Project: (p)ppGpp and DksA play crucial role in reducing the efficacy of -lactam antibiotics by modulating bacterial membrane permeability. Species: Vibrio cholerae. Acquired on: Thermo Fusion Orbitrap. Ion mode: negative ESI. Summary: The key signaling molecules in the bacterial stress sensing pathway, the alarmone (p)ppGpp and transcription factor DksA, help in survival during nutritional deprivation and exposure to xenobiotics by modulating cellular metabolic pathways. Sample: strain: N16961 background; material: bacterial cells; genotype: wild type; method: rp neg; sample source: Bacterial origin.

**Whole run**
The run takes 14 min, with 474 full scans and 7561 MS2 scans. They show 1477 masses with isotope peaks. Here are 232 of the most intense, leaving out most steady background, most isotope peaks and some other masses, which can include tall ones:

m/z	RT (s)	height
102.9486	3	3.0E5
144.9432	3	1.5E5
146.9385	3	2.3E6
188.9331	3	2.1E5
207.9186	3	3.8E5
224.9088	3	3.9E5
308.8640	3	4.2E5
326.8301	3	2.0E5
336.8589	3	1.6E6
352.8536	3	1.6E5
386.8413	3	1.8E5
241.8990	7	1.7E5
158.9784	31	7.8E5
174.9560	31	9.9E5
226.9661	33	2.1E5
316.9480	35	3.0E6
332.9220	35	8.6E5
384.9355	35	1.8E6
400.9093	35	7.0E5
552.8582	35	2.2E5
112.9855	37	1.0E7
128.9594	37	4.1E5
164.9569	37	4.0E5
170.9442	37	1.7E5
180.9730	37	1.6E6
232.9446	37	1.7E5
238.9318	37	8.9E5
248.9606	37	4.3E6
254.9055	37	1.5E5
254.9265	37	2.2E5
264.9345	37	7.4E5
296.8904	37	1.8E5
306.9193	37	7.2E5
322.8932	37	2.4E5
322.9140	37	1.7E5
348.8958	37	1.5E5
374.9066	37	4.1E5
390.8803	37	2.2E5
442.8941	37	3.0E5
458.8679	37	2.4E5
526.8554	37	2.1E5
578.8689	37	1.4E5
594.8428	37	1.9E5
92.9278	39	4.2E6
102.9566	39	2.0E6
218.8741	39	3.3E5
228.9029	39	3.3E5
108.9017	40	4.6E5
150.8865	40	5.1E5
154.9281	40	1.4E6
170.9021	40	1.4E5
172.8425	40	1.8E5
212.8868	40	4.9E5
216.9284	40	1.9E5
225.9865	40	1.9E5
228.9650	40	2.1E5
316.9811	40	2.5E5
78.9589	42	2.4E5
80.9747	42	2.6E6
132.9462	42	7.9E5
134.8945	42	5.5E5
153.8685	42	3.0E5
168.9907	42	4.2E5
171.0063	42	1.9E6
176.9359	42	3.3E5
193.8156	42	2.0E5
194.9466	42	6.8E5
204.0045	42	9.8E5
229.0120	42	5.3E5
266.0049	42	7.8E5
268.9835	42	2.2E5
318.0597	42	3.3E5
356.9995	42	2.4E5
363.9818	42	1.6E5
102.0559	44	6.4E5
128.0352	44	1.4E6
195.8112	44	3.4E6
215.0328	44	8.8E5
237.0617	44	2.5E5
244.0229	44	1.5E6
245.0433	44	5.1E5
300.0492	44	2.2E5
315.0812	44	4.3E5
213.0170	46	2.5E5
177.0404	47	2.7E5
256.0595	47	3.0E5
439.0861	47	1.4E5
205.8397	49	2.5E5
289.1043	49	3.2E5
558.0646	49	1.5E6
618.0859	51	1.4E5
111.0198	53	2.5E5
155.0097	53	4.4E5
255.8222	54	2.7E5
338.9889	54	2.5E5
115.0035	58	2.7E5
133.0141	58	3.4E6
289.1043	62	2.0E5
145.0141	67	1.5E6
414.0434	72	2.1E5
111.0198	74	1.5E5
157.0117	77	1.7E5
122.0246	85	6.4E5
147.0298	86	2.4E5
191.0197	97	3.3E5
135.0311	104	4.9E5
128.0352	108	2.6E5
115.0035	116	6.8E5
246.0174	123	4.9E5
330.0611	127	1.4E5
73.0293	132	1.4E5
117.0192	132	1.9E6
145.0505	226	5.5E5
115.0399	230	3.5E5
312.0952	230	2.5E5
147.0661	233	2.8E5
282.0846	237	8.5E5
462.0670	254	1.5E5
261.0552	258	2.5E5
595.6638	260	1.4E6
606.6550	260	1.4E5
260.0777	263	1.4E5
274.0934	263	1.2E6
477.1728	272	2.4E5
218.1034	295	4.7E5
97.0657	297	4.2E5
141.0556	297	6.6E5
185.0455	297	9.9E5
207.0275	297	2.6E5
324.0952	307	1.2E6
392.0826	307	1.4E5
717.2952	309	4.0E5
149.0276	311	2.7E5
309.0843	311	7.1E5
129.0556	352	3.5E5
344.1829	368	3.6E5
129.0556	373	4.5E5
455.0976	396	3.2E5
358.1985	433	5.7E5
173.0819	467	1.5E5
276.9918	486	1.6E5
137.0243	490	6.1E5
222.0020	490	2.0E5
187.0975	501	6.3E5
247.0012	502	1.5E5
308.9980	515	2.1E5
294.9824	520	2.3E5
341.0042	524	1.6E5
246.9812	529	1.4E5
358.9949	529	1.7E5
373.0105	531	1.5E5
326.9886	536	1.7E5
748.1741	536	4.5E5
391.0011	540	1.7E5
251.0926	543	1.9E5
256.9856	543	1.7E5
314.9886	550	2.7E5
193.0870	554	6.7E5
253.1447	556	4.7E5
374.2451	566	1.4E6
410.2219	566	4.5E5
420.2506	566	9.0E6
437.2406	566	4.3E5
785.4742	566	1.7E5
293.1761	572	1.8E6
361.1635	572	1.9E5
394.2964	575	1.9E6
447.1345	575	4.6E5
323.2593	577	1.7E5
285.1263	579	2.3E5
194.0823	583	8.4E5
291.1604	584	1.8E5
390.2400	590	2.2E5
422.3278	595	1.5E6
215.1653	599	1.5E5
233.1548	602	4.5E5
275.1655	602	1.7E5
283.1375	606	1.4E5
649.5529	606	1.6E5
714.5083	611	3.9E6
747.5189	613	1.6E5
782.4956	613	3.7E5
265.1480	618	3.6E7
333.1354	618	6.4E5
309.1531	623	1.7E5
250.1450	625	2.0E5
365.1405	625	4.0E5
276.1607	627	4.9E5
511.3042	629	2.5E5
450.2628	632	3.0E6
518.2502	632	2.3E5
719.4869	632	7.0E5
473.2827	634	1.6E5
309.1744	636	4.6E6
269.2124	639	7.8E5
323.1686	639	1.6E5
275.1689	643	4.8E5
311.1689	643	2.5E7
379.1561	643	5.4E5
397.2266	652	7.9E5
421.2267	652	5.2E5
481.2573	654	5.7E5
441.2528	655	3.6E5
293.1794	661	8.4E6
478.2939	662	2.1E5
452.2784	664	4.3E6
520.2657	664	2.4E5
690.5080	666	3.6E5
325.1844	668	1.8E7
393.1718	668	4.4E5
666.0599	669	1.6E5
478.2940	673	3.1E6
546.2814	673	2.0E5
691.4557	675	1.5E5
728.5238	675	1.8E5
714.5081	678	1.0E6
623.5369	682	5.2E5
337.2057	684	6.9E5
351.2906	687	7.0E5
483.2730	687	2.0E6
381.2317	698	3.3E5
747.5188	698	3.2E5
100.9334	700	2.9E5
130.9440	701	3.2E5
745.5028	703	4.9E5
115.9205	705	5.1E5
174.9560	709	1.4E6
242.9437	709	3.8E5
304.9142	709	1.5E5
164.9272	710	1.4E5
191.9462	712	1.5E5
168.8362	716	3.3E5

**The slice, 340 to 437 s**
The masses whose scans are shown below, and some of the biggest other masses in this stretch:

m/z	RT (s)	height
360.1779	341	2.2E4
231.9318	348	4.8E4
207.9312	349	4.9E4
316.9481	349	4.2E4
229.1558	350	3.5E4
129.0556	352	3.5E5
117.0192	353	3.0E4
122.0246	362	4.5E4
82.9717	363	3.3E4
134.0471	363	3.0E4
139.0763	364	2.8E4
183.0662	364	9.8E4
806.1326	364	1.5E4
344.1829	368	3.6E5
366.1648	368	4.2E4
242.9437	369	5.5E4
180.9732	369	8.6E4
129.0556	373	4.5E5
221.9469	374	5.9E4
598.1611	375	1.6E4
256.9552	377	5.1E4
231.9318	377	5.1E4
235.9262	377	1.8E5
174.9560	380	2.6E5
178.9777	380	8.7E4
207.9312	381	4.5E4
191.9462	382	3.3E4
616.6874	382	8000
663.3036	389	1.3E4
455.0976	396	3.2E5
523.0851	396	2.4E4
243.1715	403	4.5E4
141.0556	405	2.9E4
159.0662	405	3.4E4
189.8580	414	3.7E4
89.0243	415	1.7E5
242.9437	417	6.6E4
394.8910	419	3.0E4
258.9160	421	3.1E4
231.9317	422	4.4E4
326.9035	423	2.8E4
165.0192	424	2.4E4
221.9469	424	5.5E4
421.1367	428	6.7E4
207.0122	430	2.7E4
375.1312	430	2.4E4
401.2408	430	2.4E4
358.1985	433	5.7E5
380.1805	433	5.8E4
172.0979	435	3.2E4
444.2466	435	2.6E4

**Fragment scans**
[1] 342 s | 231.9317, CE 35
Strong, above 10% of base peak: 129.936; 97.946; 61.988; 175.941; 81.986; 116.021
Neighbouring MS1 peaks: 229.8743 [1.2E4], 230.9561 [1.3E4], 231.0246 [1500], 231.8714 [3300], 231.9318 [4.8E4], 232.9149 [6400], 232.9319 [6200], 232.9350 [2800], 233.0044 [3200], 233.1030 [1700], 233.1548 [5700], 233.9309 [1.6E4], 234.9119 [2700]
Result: Likely inorganic or metal-containing ion. (p = 0.80)

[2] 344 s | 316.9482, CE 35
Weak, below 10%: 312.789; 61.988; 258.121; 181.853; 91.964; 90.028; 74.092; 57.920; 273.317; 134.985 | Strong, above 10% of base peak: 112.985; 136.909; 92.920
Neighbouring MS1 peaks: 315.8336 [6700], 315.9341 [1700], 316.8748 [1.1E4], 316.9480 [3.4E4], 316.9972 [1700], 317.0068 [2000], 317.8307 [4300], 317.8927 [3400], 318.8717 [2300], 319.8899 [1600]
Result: Likely inorganic or metal-containing ion. (p = 0.80)

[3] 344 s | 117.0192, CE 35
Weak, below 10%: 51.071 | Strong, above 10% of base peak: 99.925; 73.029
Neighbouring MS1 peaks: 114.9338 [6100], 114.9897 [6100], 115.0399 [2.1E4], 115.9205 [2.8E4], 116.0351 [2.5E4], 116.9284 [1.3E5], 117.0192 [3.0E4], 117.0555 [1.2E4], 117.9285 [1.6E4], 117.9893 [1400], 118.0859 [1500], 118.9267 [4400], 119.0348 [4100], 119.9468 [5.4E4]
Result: Ion formula C4H5O4-; adduct and structure open. A better scan would help confirm this. Much of the strong signal is not assigned to this ion. The spectrum may be mixed.

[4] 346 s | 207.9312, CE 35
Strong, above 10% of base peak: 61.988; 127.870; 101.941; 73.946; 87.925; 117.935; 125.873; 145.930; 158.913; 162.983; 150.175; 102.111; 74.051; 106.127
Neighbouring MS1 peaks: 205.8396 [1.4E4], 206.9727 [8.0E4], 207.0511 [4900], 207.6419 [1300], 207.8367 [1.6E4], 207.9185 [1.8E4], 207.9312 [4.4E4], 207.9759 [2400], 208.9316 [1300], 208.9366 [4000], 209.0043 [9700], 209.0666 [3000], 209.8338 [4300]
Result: Likely inorganic or metal-containing ion. (p = 0.80)

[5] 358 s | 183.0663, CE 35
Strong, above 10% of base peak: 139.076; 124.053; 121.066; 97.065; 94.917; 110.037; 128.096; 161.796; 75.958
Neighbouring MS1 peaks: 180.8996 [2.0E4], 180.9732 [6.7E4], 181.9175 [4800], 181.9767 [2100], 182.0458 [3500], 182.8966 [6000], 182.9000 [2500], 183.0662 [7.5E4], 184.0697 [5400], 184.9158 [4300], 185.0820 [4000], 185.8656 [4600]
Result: Likely formula C9H12O4 ([M-H]-, ion C9H11O4-). (p = 0.95).
Annotated peaks:
139.076 C8H11O2- (loss of CO2)
124.053 C7H8O2-•
121.066 C8H9O- (loss of CH2O3)
110.037 C6H6O2-•
97.065 C6H9O- (loss of C3H2O3)

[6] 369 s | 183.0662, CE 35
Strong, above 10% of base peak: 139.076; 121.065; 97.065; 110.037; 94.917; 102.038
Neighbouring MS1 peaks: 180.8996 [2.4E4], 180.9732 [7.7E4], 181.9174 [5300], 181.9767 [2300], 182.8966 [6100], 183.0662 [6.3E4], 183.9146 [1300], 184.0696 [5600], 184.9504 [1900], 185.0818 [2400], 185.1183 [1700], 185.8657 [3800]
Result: Likely formula C9H12O4 ([M-H]-, ion C9H11O4-). (p = 0.97).
Annotated peaks:
139.076 C8H11O2- (loss of CO2)
121.065 C8H9O- (loss of CH2O3)
110.037 C6H6O2-•
97.065 C6H9O- (loss of C3H2O3)

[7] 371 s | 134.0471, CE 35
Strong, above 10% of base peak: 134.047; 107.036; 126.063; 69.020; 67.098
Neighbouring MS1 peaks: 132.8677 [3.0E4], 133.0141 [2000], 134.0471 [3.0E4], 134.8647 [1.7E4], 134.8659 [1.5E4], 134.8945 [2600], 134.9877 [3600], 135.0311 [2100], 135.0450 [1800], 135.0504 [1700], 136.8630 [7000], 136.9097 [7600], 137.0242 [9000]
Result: Likely formula C5H5N5 ([M-H]-, ion C5H4N5-). (p = 0.77).
Annotated peaks:
134.047 precursor
107.036 C4H3N4- (loss of HCN)
Possible structures for C5H5N5 [M-H]- (probability):
Adenine, Nc1nc[nH]c2ncnc1-2 (38%)
not listed (62%)

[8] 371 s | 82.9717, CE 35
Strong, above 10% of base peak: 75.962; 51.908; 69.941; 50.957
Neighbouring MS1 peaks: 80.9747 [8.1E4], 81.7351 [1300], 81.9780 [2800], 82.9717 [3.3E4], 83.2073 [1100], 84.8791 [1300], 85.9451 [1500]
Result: Likely inorganic or metal-containing ion. (p = 0.65)

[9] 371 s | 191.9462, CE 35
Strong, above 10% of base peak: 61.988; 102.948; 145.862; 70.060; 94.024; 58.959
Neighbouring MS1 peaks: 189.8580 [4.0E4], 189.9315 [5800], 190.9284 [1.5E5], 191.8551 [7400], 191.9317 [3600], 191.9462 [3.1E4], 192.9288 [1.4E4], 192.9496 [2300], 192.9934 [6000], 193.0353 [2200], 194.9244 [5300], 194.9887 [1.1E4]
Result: Likely inorganic or metal-containing ion. (p = 0.80)

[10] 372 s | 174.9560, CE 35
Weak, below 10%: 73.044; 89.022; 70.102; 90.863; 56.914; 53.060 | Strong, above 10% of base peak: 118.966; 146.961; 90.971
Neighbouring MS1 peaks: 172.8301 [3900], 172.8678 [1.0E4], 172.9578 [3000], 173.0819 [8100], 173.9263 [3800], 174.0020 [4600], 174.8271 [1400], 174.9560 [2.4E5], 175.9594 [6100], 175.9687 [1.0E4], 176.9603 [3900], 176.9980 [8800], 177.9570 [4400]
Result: Probably not a sample metabolite as such: calcium adduct ion, CaC3H3O6-. (p = 0.89)

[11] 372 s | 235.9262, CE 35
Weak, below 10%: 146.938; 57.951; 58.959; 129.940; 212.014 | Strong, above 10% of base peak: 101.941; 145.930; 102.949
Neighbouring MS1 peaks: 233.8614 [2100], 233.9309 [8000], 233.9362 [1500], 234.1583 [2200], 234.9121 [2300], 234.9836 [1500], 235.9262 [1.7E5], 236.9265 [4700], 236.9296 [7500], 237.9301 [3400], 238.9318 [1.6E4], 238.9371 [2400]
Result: Likely inorganic or metal-containing ion. (p = 0.80)

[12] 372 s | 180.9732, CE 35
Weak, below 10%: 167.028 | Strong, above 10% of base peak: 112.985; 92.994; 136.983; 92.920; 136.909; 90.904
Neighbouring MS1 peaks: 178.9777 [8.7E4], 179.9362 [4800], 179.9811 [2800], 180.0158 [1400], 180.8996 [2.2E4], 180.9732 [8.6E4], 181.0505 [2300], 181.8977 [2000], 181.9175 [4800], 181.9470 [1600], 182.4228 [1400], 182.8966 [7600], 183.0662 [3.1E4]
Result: Likely inorganic or metal-containing ion. (p = 0.80)

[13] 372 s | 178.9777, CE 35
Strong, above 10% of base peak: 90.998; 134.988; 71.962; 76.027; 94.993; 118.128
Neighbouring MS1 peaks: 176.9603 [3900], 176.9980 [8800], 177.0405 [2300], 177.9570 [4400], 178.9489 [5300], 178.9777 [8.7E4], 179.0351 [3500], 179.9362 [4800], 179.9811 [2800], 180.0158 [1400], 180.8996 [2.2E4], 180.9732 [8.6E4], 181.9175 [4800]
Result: Likely inorganic or metal-containing ion. A better scan would help confirm this. (p = 0.78)

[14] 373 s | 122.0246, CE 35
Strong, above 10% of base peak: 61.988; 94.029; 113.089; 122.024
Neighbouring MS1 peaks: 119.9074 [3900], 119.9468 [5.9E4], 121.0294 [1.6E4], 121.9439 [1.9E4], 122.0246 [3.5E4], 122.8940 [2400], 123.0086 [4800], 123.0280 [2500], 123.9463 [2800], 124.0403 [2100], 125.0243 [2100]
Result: Tentative composition C6H4NO2-. A better scan would help confirm this. Much of the strong signal is not assigned to this ion.

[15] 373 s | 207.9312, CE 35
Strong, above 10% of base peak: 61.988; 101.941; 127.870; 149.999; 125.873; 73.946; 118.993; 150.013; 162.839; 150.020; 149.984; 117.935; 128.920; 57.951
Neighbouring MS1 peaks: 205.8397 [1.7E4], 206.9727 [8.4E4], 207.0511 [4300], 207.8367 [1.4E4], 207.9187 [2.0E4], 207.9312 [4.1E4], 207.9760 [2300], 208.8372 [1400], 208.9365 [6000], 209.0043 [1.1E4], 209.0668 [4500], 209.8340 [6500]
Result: Likely inorganic or metal-containing ion. (p = 0.65)

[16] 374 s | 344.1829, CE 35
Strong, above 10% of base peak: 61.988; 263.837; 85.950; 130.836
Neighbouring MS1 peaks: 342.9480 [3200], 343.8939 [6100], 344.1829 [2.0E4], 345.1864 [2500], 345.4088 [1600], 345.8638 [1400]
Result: Tentative composition C15H26N3O6-. (p = 0.58)

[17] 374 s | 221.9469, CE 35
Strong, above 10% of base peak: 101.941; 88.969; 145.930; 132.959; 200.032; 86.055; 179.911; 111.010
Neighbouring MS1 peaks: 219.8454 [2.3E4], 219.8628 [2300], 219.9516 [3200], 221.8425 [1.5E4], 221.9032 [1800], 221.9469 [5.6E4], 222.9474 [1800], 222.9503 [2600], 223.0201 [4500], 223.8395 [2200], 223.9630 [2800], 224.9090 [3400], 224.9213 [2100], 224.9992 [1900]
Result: Likely inorganic or metal-containing ion. (p = 0.80)

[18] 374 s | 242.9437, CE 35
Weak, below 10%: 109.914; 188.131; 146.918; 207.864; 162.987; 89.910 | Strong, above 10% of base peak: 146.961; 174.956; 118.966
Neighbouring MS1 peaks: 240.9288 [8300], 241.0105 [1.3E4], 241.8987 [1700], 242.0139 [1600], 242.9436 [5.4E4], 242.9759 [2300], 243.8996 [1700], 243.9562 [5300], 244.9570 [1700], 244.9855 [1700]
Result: Likely inorganic or metal-containing ion. A better scan would help confirm this. (p = 0.78)

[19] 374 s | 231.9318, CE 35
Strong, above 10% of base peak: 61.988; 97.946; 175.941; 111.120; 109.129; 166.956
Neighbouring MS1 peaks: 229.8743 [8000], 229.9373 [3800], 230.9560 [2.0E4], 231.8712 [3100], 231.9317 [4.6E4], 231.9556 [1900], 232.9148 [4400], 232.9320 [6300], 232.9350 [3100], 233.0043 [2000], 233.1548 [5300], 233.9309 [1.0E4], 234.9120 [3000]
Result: Likely inorganic or metal-containing ion. A better scan would help confirm this. (p = 0.78)

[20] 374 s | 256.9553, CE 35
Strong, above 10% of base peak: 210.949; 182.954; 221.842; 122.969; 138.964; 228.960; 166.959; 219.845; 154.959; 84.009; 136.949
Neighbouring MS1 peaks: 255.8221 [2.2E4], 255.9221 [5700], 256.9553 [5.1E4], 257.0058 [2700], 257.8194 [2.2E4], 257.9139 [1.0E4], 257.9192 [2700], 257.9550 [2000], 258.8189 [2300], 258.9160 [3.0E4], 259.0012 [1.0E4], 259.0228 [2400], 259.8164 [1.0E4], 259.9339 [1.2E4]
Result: Likely inorganic or metal-containing ion. (p = 0.80)

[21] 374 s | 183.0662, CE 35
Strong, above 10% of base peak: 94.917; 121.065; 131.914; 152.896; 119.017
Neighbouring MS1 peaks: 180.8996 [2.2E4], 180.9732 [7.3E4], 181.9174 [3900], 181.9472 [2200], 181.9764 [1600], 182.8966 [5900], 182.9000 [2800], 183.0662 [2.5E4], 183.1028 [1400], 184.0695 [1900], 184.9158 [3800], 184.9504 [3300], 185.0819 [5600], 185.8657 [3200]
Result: Tentative composition C9H11O4-. Much of the strong signal is not assigned to this ion.

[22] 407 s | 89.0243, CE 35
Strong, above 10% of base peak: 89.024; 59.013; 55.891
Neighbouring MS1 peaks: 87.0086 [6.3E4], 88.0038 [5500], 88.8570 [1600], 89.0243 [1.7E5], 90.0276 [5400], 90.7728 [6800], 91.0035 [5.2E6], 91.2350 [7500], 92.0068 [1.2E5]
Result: Ion formula C3H5O3-; adduct and structure open. Possibly formed in the source. (p = 0.95).
Annotated peaks:
89.024 precursor
59.013 C2H3O2- (loss of CH2O)

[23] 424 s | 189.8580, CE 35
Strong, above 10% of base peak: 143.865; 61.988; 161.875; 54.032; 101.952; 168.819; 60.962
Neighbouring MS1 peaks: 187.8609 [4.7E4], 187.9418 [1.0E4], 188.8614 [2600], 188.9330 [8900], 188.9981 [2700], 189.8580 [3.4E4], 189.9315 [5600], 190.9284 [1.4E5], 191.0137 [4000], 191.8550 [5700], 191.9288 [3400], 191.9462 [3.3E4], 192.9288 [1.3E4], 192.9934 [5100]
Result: Likely inorganic or metal-containing ion. A better scan would help confirm this. (p = 0.78)

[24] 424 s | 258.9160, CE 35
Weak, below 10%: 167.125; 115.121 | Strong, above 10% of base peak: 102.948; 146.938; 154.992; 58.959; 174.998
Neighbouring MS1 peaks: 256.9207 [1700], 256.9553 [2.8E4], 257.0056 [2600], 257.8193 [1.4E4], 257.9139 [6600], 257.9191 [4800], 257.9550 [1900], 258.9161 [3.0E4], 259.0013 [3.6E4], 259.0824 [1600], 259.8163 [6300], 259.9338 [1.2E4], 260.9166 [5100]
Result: Likely inorganic or metal-containing ion. (p = 0.80) The spectrum may be mixed.

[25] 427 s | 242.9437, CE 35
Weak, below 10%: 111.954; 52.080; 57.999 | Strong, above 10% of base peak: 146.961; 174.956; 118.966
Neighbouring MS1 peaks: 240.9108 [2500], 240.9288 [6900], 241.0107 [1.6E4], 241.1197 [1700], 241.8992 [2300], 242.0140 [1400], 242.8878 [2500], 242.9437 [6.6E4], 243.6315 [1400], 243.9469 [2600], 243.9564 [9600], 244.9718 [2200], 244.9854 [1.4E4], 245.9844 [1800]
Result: Likely inorganic or metal-containing ion. A better scan would help confirm this. (p = 0.78)

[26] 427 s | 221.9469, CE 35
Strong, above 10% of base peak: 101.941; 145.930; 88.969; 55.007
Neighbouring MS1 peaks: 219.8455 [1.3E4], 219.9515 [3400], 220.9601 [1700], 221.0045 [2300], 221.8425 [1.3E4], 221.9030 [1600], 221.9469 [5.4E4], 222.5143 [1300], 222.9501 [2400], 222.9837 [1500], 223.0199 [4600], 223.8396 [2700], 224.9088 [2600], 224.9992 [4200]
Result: Likely metal adduct ion. (p = 0.60)

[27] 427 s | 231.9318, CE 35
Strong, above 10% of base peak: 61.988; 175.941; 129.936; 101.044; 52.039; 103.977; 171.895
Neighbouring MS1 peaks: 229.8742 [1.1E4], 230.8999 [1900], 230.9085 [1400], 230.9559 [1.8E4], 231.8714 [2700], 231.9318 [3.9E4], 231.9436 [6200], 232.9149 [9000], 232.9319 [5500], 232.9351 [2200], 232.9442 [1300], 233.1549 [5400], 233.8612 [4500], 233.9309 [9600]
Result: Likely inorganic or metal-containing ion. A better scan would help confirm this. (p = 0.78)

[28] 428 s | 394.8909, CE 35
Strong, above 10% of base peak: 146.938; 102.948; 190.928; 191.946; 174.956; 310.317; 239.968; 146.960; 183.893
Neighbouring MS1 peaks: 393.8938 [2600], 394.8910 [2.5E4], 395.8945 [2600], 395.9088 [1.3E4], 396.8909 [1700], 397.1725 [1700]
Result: Likely inorganic or metal-containing ion. (p = 0.80)

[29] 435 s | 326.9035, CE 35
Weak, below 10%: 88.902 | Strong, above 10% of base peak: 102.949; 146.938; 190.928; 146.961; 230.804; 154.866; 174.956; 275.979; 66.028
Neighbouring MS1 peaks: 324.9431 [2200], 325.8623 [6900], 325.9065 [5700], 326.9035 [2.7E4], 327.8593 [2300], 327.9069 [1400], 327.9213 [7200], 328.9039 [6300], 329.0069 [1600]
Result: Likely inorganic or metal-containing ion. (p = 0.80)

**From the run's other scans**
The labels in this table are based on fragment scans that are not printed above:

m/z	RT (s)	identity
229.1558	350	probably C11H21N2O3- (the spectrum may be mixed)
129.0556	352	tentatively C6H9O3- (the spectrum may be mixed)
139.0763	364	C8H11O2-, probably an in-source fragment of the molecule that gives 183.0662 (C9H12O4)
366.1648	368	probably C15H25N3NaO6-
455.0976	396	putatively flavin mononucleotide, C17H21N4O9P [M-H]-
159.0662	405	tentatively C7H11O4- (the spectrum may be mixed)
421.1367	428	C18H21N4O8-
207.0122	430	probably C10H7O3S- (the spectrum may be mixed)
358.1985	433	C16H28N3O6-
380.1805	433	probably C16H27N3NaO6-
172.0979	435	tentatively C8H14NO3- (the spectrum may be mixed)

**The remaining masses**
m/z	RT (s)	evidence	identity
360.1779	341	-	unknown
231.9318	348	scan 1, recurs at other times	probably an inorganic or metal-containing ion (perhaps background, or a peak's tail)
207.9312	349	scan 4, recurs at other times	probably an inorganic or metal-containing ion (perhaps background, or a peak's tail)
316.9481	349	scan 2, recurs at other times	probably an inorganic or metal-containing ion (perhaps background, or a peak's tail)
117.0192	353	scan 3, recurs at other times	probably C4H5O4- (the spectrum may be mixed) (perhaps background, or a peak's tail)
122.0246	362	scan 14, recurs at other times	tentatively C6H4NO2- (the spectrum may be mixed) (perhaps background, or a peak's tail)
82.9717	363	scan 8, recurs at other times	probably an inorganic or metal-containing ion (perhaps background, or a peak's tail)
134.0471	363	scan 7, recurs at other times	probably C5H5N5 [M-H]- (perhaps background, or a peak's tail)
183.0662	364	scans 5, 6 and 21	probably C9H12O4 [M-H]-
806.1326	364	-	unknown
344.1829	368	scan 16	tentatively C15H26N3O6-
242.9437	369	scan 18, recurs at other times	probably an inorganic or metal-containing ion (perhaps background, or a peak's tail)
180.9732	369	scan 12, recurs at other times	probably an inorganic or metal-containing ion (perhaps background, or a peak's tail)
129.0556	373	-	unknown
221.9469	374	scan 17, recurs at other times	probably an inorganic or metal-containing ion (perhaps background, or a peak's tail)
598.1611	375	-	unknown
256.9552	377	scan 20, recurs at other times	probably an inorganic or metal-containing ion (perhaps background, or a peak's tail)
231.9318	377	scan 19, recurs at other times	probably an inorganic or metal-containing ion (perhaps background, or a peak's tail)
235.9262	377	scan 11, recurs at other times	probably an inorganic or metal-containing ion (perhaps background, or a peak's tail)
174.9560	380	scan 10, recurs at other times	probably a calcium adduct ion (perhaps background, or a peak's tail)
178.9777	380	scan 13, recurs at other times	probably an inorganic or metal-containing ion (perhaps background, or a peak's tail)
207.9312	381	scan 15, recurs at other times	probably an inorganic or metal-containing ion (perhaps background, or a peak's tail)
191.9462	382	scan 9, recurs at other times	probably an inorganic or metal-containing ion (perhaps background, or a peak's tail)
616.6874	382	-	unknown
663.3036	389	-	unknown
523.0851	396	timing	probably [M-H+HCOONa]- of the molecule that gives 455.0976 (putatively flavin mononucleotide)
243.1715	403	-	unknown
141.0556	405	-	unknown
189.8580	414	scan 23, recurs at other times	probably an inorganic or metal-containing ion (perhaps background, or a peak's tail)
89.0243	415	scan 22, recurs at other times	probably C3H5O3- (perhaps background, or a peak's tail)
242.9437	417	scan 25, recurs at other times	probably an inorganic or metal-containing ion (perhaps background, or a peak's tail)
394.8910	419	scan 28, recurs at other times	probably an inorganic or metal-containing ion (perhaps background, or a peak's tail)
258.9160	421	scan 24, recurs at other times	probably an inorganic or metal-containing ion (perhaps background, or a peak's tail)
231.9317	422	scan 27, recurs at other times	probably an inorganic or metal-containing ion (perhaps background, or a peak's tail)
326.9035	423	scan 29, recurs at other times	probably an inorganic or metal-containing ion (perhaps background, or a peak's tail)
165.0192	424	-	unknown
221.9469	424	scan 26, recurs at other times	probably a metal adduct ion (perhaps background, or a peak's tail)
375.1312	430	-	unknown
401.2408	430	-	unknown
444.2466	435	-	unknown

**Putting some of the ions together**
- At 364 s, 2 masses probably come from one molecule, C9H12O4: 183.0662 [M-H]- and 139.0763 fragment.
- At 396 s, 2 masses probably come from one molecule, putatively flavin mononucleotide (C17H21N4O9P): 455.0976 [M-H]- and 523.0851 [M-H+HCOONa]-.